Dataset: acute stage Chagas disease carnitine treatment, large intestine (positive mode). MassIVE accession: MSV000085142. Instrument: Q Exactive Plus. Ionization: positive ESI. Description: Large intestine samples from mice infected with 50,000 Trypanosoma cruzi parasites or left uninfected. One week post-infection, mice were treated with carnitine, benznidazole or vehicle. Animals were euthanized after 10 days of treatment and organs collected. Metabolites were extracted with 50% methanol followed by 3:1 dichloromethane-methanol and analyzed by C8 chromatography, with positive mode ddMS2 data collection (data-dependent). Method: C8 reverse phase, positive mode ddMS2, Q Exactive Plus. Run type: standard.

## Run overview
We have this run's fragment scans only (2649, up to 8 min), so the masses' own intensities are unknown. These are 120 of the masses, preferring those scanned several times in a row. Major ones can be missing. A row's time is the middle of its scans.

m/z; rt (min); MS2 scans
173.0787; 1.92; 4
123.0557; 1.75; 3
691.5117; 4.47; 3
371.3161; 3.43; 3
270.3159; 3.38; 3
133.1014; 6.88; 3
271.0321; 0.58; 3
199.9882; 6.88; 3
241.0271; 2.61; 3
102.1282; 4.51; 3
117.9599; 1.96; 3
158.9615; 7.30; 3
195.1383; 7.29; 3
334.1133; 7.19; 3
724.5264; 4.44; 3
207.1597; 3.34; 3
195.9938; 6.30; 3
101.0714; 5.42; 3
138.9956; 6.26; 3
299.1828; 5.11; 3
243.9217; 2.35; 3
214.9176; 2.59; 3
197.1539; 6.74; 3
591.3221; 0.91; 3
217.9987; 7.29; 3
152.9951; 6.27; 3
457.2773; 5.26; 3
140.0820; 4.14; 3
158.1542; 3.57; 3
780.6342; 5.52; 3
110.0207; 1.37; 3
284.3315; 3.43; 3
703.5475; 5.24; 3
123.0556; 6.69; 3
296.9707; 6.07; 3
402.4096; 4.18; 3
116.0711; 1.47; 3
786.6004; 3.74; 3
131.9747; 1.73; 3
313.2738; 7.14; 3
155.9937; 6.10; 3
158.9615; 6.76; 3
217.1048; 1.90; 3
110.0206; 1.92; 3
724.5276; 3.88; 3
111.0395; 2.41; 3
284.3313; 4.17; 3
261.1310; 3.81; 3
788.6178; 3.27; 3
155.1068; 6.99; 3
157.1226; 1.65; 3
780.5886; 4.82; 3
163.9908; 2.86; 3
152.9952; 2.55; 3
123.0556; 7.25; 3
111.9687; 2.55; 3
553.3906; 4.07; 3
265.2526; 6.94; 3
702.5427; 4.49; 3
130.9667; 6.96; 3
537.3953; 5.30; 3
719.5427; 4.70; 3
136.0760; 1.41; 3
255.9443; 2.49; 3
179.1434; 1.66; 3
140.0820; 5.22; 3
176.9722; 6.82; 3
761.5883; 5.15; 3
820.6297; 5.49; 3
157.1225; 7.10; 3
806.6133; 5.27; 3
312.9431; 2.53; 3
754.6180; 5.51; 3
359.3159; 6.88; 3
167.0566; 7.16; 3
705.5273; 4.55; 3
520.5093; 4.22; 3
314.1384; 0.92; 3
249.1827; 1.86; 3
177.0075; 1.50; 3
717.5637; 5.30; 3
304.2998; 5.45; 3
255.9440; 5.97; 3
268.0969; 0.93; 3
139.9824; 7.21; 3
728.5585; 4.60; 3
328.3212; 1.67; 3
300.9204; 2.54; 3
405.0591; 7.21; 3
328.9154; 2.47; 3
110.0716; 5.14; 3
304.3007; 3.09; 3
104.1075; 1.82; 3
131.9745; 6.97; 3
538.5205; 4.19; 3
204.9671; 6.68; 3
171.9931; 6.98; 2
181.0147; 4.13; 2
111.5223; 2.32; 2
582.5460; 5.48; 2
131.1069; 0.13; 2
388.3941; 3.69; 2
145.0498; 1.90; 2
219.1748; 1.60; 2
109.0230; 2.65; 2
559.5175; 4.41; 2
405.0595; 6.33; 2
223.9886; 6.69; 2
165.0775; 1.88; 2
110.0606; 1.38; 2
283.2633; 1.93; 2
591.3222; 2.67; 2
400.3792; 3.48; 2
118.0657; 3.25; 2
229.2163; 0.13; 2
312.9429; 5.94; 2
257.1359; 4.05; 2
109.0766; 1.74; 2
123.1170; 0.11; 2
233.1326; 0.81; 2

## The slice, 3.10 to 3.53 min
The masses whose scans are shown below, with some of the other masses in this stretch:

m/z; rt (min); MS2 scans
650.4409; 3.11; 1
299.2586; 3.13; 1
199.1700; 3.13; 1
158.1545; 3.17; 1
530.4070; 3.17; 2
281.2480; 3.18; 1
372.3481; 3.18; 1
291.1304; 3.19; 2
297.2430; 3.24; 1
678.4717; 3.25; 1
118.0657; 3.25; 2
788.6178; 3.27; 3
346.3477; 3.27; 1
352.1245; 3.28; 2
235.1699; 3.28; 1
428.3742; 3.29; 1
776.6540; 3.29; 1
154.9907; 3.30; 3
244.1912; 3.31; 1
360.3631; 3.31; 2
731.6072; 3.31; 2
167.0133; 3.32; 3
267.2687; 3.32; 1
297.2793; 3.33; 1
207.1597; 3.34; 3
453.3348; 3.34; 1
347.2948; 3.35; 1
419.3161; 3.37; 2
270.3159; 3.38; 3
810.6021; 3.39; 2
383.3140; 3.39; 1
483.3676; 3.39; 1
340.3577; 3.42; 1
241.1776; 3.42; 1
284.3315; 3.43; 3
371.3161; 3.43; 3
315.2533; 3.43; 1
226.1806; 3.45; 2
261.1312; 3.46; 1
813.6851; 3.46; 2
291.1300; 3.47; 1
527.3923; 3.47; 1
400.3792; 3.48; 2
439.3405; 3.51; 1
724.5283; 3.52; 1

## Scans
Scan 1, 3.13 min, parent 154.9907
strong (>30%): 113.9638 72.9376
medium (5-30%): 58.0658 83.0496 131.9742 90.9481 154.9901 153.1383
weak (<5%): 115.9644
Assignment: Likely inorganic or metal-containing ion.

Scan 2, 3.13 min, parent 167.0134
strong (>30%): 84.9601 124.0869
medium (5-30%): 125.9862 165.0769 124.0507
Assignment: Reads as calcium adduct ion (CaC5H7N2O2+).

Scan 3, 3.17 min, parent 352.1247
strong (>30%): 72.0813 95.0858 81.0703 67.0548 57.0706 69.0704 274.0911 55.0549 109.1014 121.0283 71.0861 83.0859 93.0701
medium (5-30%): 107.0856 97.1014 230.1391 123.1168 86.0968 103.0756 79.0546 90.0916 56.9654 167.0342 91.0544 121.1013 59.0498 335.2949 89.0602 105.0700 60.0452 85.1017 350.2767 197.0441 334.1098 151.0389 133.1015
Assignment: Tentative composition C13H22NO10+.
Peaks: m/z 230.1391 C11H20NO4+ | m/z 167.0342 C8H7O4+ | m/z 151.0389 C8H7O3+ | m/z 133.1015 C10H13+ | m/z 123.1168 C9H15+ | m/z 121.1013 C9H13+ | m/z 121.0283 C7H5O2+ | m/z 109.1014 C8H13+ | m/z 107.0856 C8H11+ | m/z 105.0700 C8H9+ | m/z 103.0756 C5H11O2+ | m/z 97.1014 C7H13+ | m/z 95.0858 C7H11+ | m/z 93.0701 C7H9+ | m/z 91.0544 C7H7+ | m/z 90.0916 C4H12NO+ | m/z 89.0602 C4H9O2+ | m/z 86.0968 C5H12N+ | m/z 85.1017 C6H13+ | m/z 83.0859 C6H11+ | m/z 81.0703 C6H9+ | m/z 79.0546 C6H7+ | m/z 72.0813 C4H10N+ | m/z 71.0861 C5H11+ | m/z 69.0704 C5H9+ | m/z 67.0548 C5H7+ | m/z 60.0452 C2H6NO+ | m/z 59.0498 C3H7O+ | m/z 57.0706 C4H9+ | m/z 55.0549 C4H7+
Chance of each structure for C13H21NO10 [M+H]+: 24% N-Acetyl-9-O-acetylneuraminic acid, CC(=O)NC1C(O)CC(O)(C(=O)O)OC1C(O)C(O)COC(C)=O | 13% CC(=O)NC1C(OC(C)=O)CC(O)(C(=O)O)OC1C(O)C(O)CO | 12% 7-O-Acetyl-N-acetylneuraminic acid, CC(=O)NC1C(O)CC(O)(C(=O)O)OC1C(OC(C)=O)C(O)CO | 4% CC(=O)NC1C(O)CC(OC(C)=O)(C(=O)O)OC1C(O)C(O)CO | 47% none of these

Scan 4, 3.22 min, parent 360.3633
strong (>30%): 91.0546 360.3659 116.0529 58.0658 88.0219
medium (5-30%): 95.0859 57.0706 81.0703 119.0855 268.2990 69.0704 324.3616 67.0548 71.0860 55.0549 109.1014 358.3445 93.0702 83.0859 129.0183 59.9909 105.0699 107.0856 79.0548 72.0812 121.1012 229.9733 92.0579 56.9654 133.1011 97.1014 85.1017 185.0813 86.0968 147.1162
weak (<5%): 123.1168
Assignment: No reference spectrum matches. No formula scored well. Small ions: 133.1011 C10H13+, 121.1012 C9H13+, 119.0855 C9H11+, 109.1014 C8H13+, 107.0856 C8H11+, 105.0699 C8H9+, 97.1014 C7H13+, 95.0859 C7H11+, 93.0702 C7H9+, 91.0546 C7H7+, 86.0968 C5H12N+, 85.1017 C6H13+, 83.0859 C6H11+, 81.0703 C6H9+, 79.0548 C6H7+, 72.0812 C4H10N+, 71.0860 C5H11+, 69.0704 C5H9+, 67.0548 C5H7+, 58.0658 C3H8N+, 57.0706 C4H9+, 55.0549 C4H7+. Often a marker: 91.0546 (benzyl or tropylium); isomers are possible.

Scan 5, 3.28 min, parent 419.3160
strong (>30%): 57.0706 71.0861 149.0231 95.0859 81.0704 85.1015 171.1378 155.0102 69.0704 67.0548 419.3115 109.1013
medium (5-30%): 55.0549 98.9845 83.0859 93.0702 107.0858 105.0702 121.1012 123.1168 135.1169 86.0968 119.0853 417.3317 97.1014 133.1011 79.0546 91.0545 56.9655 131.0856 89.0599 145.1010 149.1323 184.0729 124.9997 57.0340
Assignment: Formula only (level 4): ion C26H43O4+; adduct uncertain.
Peaks: m/z 419.3115 precursor | m/z 171.1378 C10H19O2+ | m/z 149.1323 C11H17+ | m/z 149.0231 C8H5O3+ | m/z 145.1010 C11H13+ | m/z 135.1169 C10H15+ | m/z 133.1011 C10H13+ | m/z 131.0856 C10H11+ | m/z 123.1168 C9H15+ | m/z 121.1012 C9H13+ | m/z 119.0853 C9H11+ | m/z 109.1013 C8H13+ | m/z 107.0858 C8H11+ | m/z 105.0702 C8H9+ | m/z 97.1014 C7H13+ | m/z 95.0859 C7H11+ | m/z 93.0702 C7H9+ | m/z 91.0545 C7H7+ | m/z 85.1015 C6H13+ | m/z 83.0859 C6H11+ | m/z 81.0704 C6H9+ | m/z 79.0546 C6H7+ | m/z 71.0861 C5H11+ | m/z 69.0704 C5H9+ | m/z 67.0548 C5H7+ | m/z 57.0706 C4H9+ | m/z 57.0340 C3H5O+ | m/z 55.0549 C4H7+

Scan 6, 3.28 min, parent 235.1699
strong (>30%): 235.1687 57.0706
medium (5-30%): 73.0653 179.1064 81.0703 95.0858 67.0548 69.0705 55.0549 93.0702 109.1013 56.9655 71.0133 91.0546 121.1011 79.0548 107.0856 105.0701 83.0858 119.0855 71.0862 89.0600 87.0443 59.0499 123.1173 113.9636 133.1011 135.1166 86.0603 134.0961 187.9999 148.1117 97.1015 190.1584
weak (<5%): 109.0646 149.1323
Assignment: Ion C15H23O2+, likely [M+H]+ of C15H22O2; structure open.
Peaks: m/z 235.1687 precursor | m/z 179.1064 C11H15O2+ (loss of C4H8) | m/z 149.1323 C11H17+ (loss of C4H6O2) | m/z 135.1166 C10H15+ | m/z 133.1011 C10H13+ | m/z 123.1173 C9H15+ | m/z 121.1011 C9H13+ | m/z 119.0855 C9H11+ | m/z 109.1013 C8H13+ | m/z 109.0646 C7H9O+ | m/z 107.0856 C8H11+ | m/z 105.0701 C8H9+ | m/z 97.1015 C7H13+ | m/z 95.0858 C7H11+ | m/z 93.0702 C7H9+ | m/z 91.0546 C7H7+ | m/z 87.0443 C4H7O2+ | m/z 83.0858 C6H11+ | m/z 81.0703 C6H9+ | m/z 79.0548 C6H7+ | m/z 73.0653 C4H9O+ | m/z 71.0862 C5H11+ | m/z 71.0133 C3H3O2+ | m/z 69.0705 C5H9+ | m/z 67.0548 C5H7+ | m/z 59.0499 C3H7O+ | m/z 57.0706 C4H9+ | m/z 55.0549 C4H7+
Chance of each structure for C15H22O2 [M+H]+: 25% 3,5-Ditert-butyl-4-hydroxybenzaldehyde, CC(C)(C)c1cc(C=O)cc(C(C)(C)C)c1O | 12% 3,5-Di-tert-butylsalicylaldehyde, CC(C)(C)c1cc(C=O)c(O)c(C(C)(C)C)c1 | 63% none of these

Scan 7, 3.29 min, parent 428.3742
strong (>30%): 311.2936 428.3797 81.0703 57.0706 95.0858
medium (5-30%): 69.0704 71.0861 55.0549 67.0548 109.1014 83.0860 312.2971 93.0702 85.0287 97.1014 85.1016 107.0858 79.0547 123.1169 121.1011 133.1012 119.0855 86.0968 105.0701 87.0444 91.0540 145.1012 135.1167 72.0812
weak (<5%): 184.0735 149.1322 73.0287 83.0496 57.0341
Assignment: Tentative composition C25H50NO4+.
Peaks: m/z 311.2936 C20H39O2+ | m/z 149.1322 C11H17+ | m/z 145.1012 C11H13+ | m/z 135.1167 C10H15+ | m/z 133.1012 C10H13+ | m/z 123.1169 C9H15+ | m/z 121.1011 C9H13+ | m/z 119.0855 C9H11+ | m/z 109.1014 C8H13+ | m/z 107.0858 C8H11+ | m/z 105.0701 C8H9+ | m/z 97.1014 C7H13+ | m/z 95.0858 C7H11+ | m/z 93.0702 C7H9+ | m/z 91.0540 C7H7+ | m/z 87.0444 C4H7O2+ | m/z 85.1016 C6H13+ | m/z 85.0287 C4H5O2+ | m/z 83.0860 C6H11+ | m/z 83.0496 C5H7O+ | m/z 81.0703 C6H9+ | m/z 79.0547 C6H7+ | m/z 73.0287 C3H5O2+ | m/z 71.0861 C5H11+ | m/z 69.0704 C5H9+ | m/z 67.0548 C5H7+ | m/z 57.0706 C4H9+ | m/z 57.0341 C3H5O+ | m/z 55.0549 C4H7+

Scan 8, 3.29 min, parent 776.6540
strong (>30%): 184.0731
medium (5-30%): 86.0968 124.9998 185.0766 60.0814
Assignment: [M+H]+ of PC O-36:0, C44H90NO7P (rule-based lipid annotation). Sum composition; the individual chains are not resolved.
Peaks: m/z 184.0731 C5H15NO4P+ | m/z 124.9998 C2H6O4P+ | m/z 86.0968 C5H12N+ | m/z 60.0814 C3H10N+

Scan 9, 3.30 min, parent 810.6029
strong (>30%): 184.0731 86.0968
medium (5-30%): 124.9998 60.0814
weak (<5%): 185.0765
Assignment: Fragments are those of a phosphatidylcholine. Mass fits PC 38:4, C46H84NO8P, as [M+H]+. Only the total of carbons and double bonds is known.
Peaks: m/z 184.0731 C5H15NO4P+ | m/z 124.9998 C2H6O4P+ | m/z 86.0968 C5H12N+ | m/z 60.0814 C3H10N+

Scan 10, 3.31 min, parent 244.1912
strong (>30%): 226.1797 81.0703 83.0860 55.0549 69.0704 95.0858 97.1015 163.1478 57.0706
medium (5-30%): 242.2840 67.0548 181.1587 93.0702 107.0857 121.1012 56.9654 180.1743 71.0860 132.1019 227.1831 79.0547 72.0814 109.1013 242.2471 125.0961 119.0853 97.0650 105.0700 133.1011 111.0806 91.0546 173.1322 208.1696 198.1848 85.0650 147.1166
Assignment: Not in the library, but it fragments like Brassylic acid (O=C(O)CCCCCCCCCCCC(=O)O) offset by -0.9840 = +HN -O. That gives C13H25NO3 ([M+H]+). Probably O replaced by NH (such as acid to amide); the site is not known. The scaffold is a hypothesis.
Peaks: m/z 226.1797 C13H24NO2+ (loss of H2O) | m/z 208.1696 C13H22NO+ (loss of 2 H2O) | m/z 198.1848 C12H24NO+ (loss of CH2O2) | m/z 181.1587 C12H21O+ (loss of CH5NO2) | m/z 180.1743 C12H22N+ (loss of CH2O2 + H2O) | m/z 173.1322 C13H17+ | m/z 163.1478 C12H19+ | m/z 147.1166 C11H15+ | m/z 125.0961 C8H13O+ | m/z 121.1012 C9H13+ | m/z 111.0806 C7H11O+ | m/z 109.1013 C8H13+ | m/z 107.0857 C8H11+ | m/z 105.0700 C8H9+ | m/z 97.1015 C7H13+ | m/z 97.0650 C6H9O+ | m/z 95.0858 C7H11+ | m/z 93.0702 C7H9+ | m/z 91.0546 C7H7+ | m/z 85.0650 C5H9O+ | m/z 83.0860 C6H11+ | m/z 81.0703 C6H9+ | m/z 79.0547 C6H7+ | m/z 72.0814 C4H10N+ | m/z 71.0860 C5H11+ | m/z 69.0704 C5H9+ | m/z 67.0548 C5H7+ | m/z 57.0706 C4H9+ | m/z 55.0549 C4H7+

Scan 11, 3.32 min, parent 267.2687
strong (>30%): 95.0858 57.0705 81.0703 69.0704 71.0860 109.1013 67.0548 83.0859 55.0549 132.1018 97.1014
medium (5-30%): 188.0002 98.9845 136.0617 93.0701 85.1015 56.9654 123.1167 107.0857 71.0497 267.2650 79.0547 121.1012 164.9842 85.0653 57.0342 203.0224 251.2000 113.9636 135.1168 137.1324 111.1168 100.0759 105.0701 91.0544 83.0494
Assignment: Composition C18H35O+; not identified further.
Peaks: m/z 137.1324 C10H17+ | m/z 135.1168 C10H15+ | m/z 123.1167 C9H15+ | m/z 121.1012 C9H13+ | m/z 111.1168 C8H15+ | m/z 109.1013 C8H13+ | m/z 107.0857 C8H11+ | m/z 97.1014 C7H13+ | m/z 95.0858 C7H11+ | m/z 93.0701 C7H9+ | m/z 85.1015 C6H13+ | m/z 85.0653 C5H9O+ | m/z 83.0859 C6H11+ | m/z 83.0494 C5H7O+ | m/z 81.0703 C6H9+ | m/z 79.0547 C6H7+ | m/z 71.0860 C5H11+ | m/z 71.0497 C4H7O+ | m/z 69.0704 C5H9+ | m/z 67.0548 C5H7+ | m/z 57.0705 C4H9+ | m/z 57.0342 C3H5O+ | m/z 55.0549 C4H7+

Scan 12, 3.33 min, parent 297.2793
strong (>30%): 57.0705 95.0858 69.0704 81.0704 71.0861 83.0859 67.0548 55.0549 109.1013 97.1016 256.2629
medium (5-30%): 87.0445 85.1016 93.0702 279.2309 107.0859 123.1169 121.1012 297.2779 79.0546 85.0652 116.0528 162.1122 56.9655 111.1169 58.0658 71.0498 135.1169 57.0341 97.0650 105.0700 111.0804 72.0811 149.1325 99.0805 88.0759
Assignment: Composition C19H37O2+; not identified further.
Peaks: m/z 297.2779 precursor | m/z 149.1325 C11H17+ | m/z 135.1169 C10H15+ | m/z 123.1169 C9H15+ | m/z 121.1012 C9H13+ | m/z 111.1169 C8H15+ | m/z 111.0804 C7H11O+ | m/z 109.1013 C8H13+ | m/z 107.0859 C8H11+ | m/z 105.0700 C8H9+ | m/z 99.0805 C6H11O+ | m/z 97.1016 C7H13+ | m/z 97.0650 C6H9O+ | m/z 95.0858 C7H11+ | m/z 93.0702 C7H9+ | m/z 87.0445 C4H7O2+ | m/z 85.1016 C6H13+ | m/z 85.0652 C5H9O+ | m/z 83.0859 C6H11+ | m/z 81.0704 C6H9+ | m/z 79.0546 C6H7+ | m/z 71.0861 C5H11+ | m/z 71.0498 C4H7O+ | m/z 69.0704 C5H9+ | m/z 67.0548 C5H7+ | m/z 57.0705 C4H9+ | m/z 57.0341 C3H5O+ | m/z 55.0549 C4H7+

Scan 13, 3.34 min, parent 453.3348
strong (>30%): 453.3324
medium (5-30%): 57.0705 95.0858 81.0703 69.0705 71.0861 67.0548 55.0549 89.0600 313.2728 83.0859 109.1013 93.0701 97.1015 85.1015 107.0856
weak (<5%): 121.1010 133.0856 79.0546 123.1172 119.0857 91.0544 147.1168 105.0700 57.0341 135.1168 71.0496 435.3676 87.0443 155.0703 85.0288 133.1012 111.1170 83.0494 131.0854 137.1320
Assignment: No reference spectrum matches. No formula scored well. Small ions: 147.1168 C11H15+, 137.1320 C10H17+, 135.1168 C10H15+, 133.1012 C10H13+, 131.0854 C10H11+, 123.1172 C9H15+, 121.1010 C9H13+, 119.0857 C9H11+, 111.1170 C8H15+, 109.1013 C8H13+, 107.0856 C8H11+, 105.0700 C8H9+, 97.1015 C7H13+, 95.0858 C7H11+, 93.0701 C7H9+, 91.0544 C7H7+, 89.0600 C4H9O2+, 87.0443 C4H7O2+, 85.1015 C6H13+, 85.0288 C4H5O2+, 83.0859 C6H11+, 83.0494 C5H7O+, 81.0703 C6H9+, 79.0546 C6H7+, 71.0861 C5H11+, 71.0496 C4H7O+, 69.0705 C5H9+, 67.0548 C5H7+, 57.0705 C4H9+, 57.0341 C3H5O+, 55.0549 C4H7+. Often a marker: 91.0544 (benzyl or tropylium), 89.0600 (polyethylene glycol unit); isomers are possible.

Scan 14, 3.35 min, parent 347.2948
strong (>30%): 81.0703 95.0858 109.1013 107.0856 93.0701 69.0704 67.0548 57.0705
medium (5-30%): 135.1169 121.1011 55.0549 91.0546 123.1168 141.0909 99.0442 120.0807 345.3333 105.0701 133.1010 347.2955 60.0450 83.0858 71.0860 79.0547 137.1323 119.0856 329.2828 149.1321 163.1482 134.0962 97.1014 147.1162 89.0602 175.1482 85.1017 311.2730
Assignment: Formula only (level 4): ion C23H39O2+; adduct uncertain.
Peaks: m/z 347.2955 precursor | m/z 311.2730 C23H35+ (loss of 2 H2O) | m/z 175.1482 C13H19+ | m/z 163.1482 C12H19+ | m/z 149.1321 C11H17+ | m/z 147.1162 C11H15+ | m/z 141.0909 C8H13O2+ | m/z 137.1323 C10H17+ | m/z 135.1169 C10H15+ | m/z 133.1010 C10H13+ | m/z 123.1168 C9H15+ | m/z 121.1011 C9H13+ | m/z 119.0856 C9H11+ | m/z 109.1013 C8H13+ | m/z 107.0856 C8H11+ | m/z 105.0701 C8H9+ | m/z 99.0442 C5H7O2+ | m/z 97.1014 C7H13+ | m/z 95.0858 C7H11+ | m/z 93.0701 C7H9+ | m/z 91.0546 C7H7+ | m/z 85.1017 C6H13+ | m/z 83.0858 C6H11+ | m/z 81.0703 C6H9+ | m/z 79.0547 C6H7+ | m/z 71.0860 C5H11+ | m/z 69.0704 C5H9+ | m/z 67.0548 C5H7+ | m/z 57.0705 C4H9+ | m/z 55.0549 C4H7+

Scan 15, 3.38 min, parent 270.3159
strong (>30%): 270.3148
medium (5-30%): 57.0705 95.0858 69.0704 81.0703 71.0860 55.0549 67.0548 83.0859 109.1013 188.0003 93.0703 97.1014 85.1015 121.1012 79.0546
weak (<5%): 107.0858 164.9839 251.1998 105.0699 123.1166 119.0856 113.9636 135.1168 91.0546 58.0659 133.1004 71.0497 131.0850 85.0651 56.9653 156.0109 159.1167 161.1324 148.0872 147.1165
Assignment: Composition C18H40N+; not identified further.

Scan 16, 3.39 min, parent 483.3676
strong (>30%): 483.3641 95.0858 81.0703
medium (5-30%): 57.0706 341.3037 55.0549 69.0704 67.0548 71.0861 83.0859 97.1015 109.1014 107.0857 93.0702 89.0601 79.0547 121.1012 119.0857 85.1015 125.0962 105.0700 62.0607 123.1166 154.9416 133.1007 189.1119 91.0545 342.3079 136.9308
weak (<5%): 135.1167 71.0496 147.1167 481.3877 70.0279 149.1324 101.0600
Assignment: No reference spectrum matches. No formula scored well. Small ions: 149.1324 C11H17+, 147.1167 C11H15+, 135.1167 C10H15+, 133.1007 C10H13+, 125.0962 C8H13O+, 123.1166 C9H15+, 121.1012 C9H13+, 119.0857 C9H11+, 109.1014 C8H13+, 107.0857 C8H11+, 105.0700 C8H9+, 101.0600 C5H9O2+, 97.1015 C7H13+, 95.0858 C7H11+, 93.0702 C7H9+, 91.0545 C7H7+, 89.0601 C4H9O2+, 85.1015 C6H13+, 83.0859 C6H11+, 81.0703 C6H9+, 79.0547 C6H7+, 71.0861 C5H11+, 71.0496 C4H7O+, 69.0704 C5H9+, 67.0548 C5H7+, 62.0607 C2H8NO+, 57.0706 C4H9+, 55.0549 C4H7+. Often a marker: 91.0545 (benzyl or tropylium), 89.0601 (polyethylene glycol unit); isomers are possible.

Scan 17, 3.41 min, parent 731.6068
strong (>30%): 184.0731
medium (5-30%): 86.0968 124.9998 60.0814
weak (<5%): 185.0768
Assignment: Fragments are those of a sphingomyelin. Mass fits SM 36:1;O2, C41H83N2O6P, as [M+H]+. Sum composition; the individual chains are not resolved.
Peaks: m/z 184.0731 C5H15NO4P+ | m/z 124.9998 C2H6O4P+ | m/z 86.0968 C5H12N+ | m/z 60.0814 C3H10N+

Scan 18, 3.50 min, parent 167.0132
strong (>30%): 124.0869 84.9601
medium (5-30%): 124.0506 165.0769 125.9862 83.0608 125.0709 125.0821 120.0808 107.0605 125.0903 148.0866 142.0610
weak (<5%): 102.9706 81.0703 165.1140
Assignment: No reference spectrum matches. No formula scored well.

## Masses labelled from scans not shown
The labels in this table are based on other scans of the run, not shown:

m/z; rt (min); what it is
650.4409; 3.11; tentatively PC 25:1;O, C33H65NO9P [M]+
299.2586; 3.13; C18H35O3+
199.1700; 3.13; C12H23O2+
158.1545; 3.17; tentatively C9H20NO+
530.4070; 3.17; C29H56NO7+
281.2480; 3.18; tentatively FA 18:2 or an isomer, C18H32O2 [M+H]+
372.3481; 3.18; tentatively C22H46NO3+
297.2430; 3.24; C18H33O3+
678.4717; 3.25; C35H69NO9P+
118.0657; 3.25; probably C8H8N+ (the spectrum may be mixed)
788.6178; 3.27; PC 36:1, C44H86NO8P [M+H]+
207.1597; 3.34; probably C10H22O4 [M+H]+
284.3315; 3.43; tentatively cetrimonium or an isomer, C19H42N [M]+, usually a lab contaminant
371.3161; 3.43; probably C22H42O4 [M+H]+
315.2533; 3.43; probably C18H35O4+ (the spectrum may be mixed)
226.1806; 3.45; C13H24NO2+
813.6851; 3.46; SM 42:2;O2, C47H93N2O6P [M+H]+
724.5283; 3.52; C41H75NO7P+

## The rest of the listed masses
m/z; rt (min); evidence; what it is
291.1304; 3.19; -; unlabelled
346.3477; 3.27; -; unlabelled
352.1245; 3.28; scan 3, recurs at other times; tentatively C13H22NO10+ (perhaps background, or a peak's tail)
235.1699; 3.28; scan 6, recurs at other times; probably C15H22O2 [M+H]+ (perhaps background, or a peak's tail)
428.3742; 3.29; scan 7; tentatively C25H50NO4+
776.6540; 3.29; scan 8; PC O-36:0, C44H90NO7P [M+H]+
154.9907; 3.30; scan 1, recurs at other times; probably an inorganic or metal-containing ion (perhaps background, or a peak's tail)
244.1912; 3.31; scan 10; probably C13H25NO3 [M+H]+
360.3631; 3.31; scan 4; unlabelled
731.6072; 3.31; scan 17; SM 36:1;O2, C41H83N2O6P [M+H]+
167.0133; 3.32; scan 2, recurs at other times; probably a calcium adduct ion (perhaps background, or a peak's tail)
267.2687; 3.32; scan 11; C18H35O+
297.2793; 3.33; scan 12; C19H37O2+
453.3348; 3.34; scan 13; unlabelled
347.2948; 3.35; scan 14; C23H39O2+
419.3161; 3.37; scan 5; C26H43O4+
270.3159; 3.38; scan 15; probably C18H40N+
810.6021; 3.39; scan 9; PC 38:4, C46H84NO8P [M+H]+
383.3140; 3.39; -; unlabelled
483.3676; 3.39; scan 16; unlabelled
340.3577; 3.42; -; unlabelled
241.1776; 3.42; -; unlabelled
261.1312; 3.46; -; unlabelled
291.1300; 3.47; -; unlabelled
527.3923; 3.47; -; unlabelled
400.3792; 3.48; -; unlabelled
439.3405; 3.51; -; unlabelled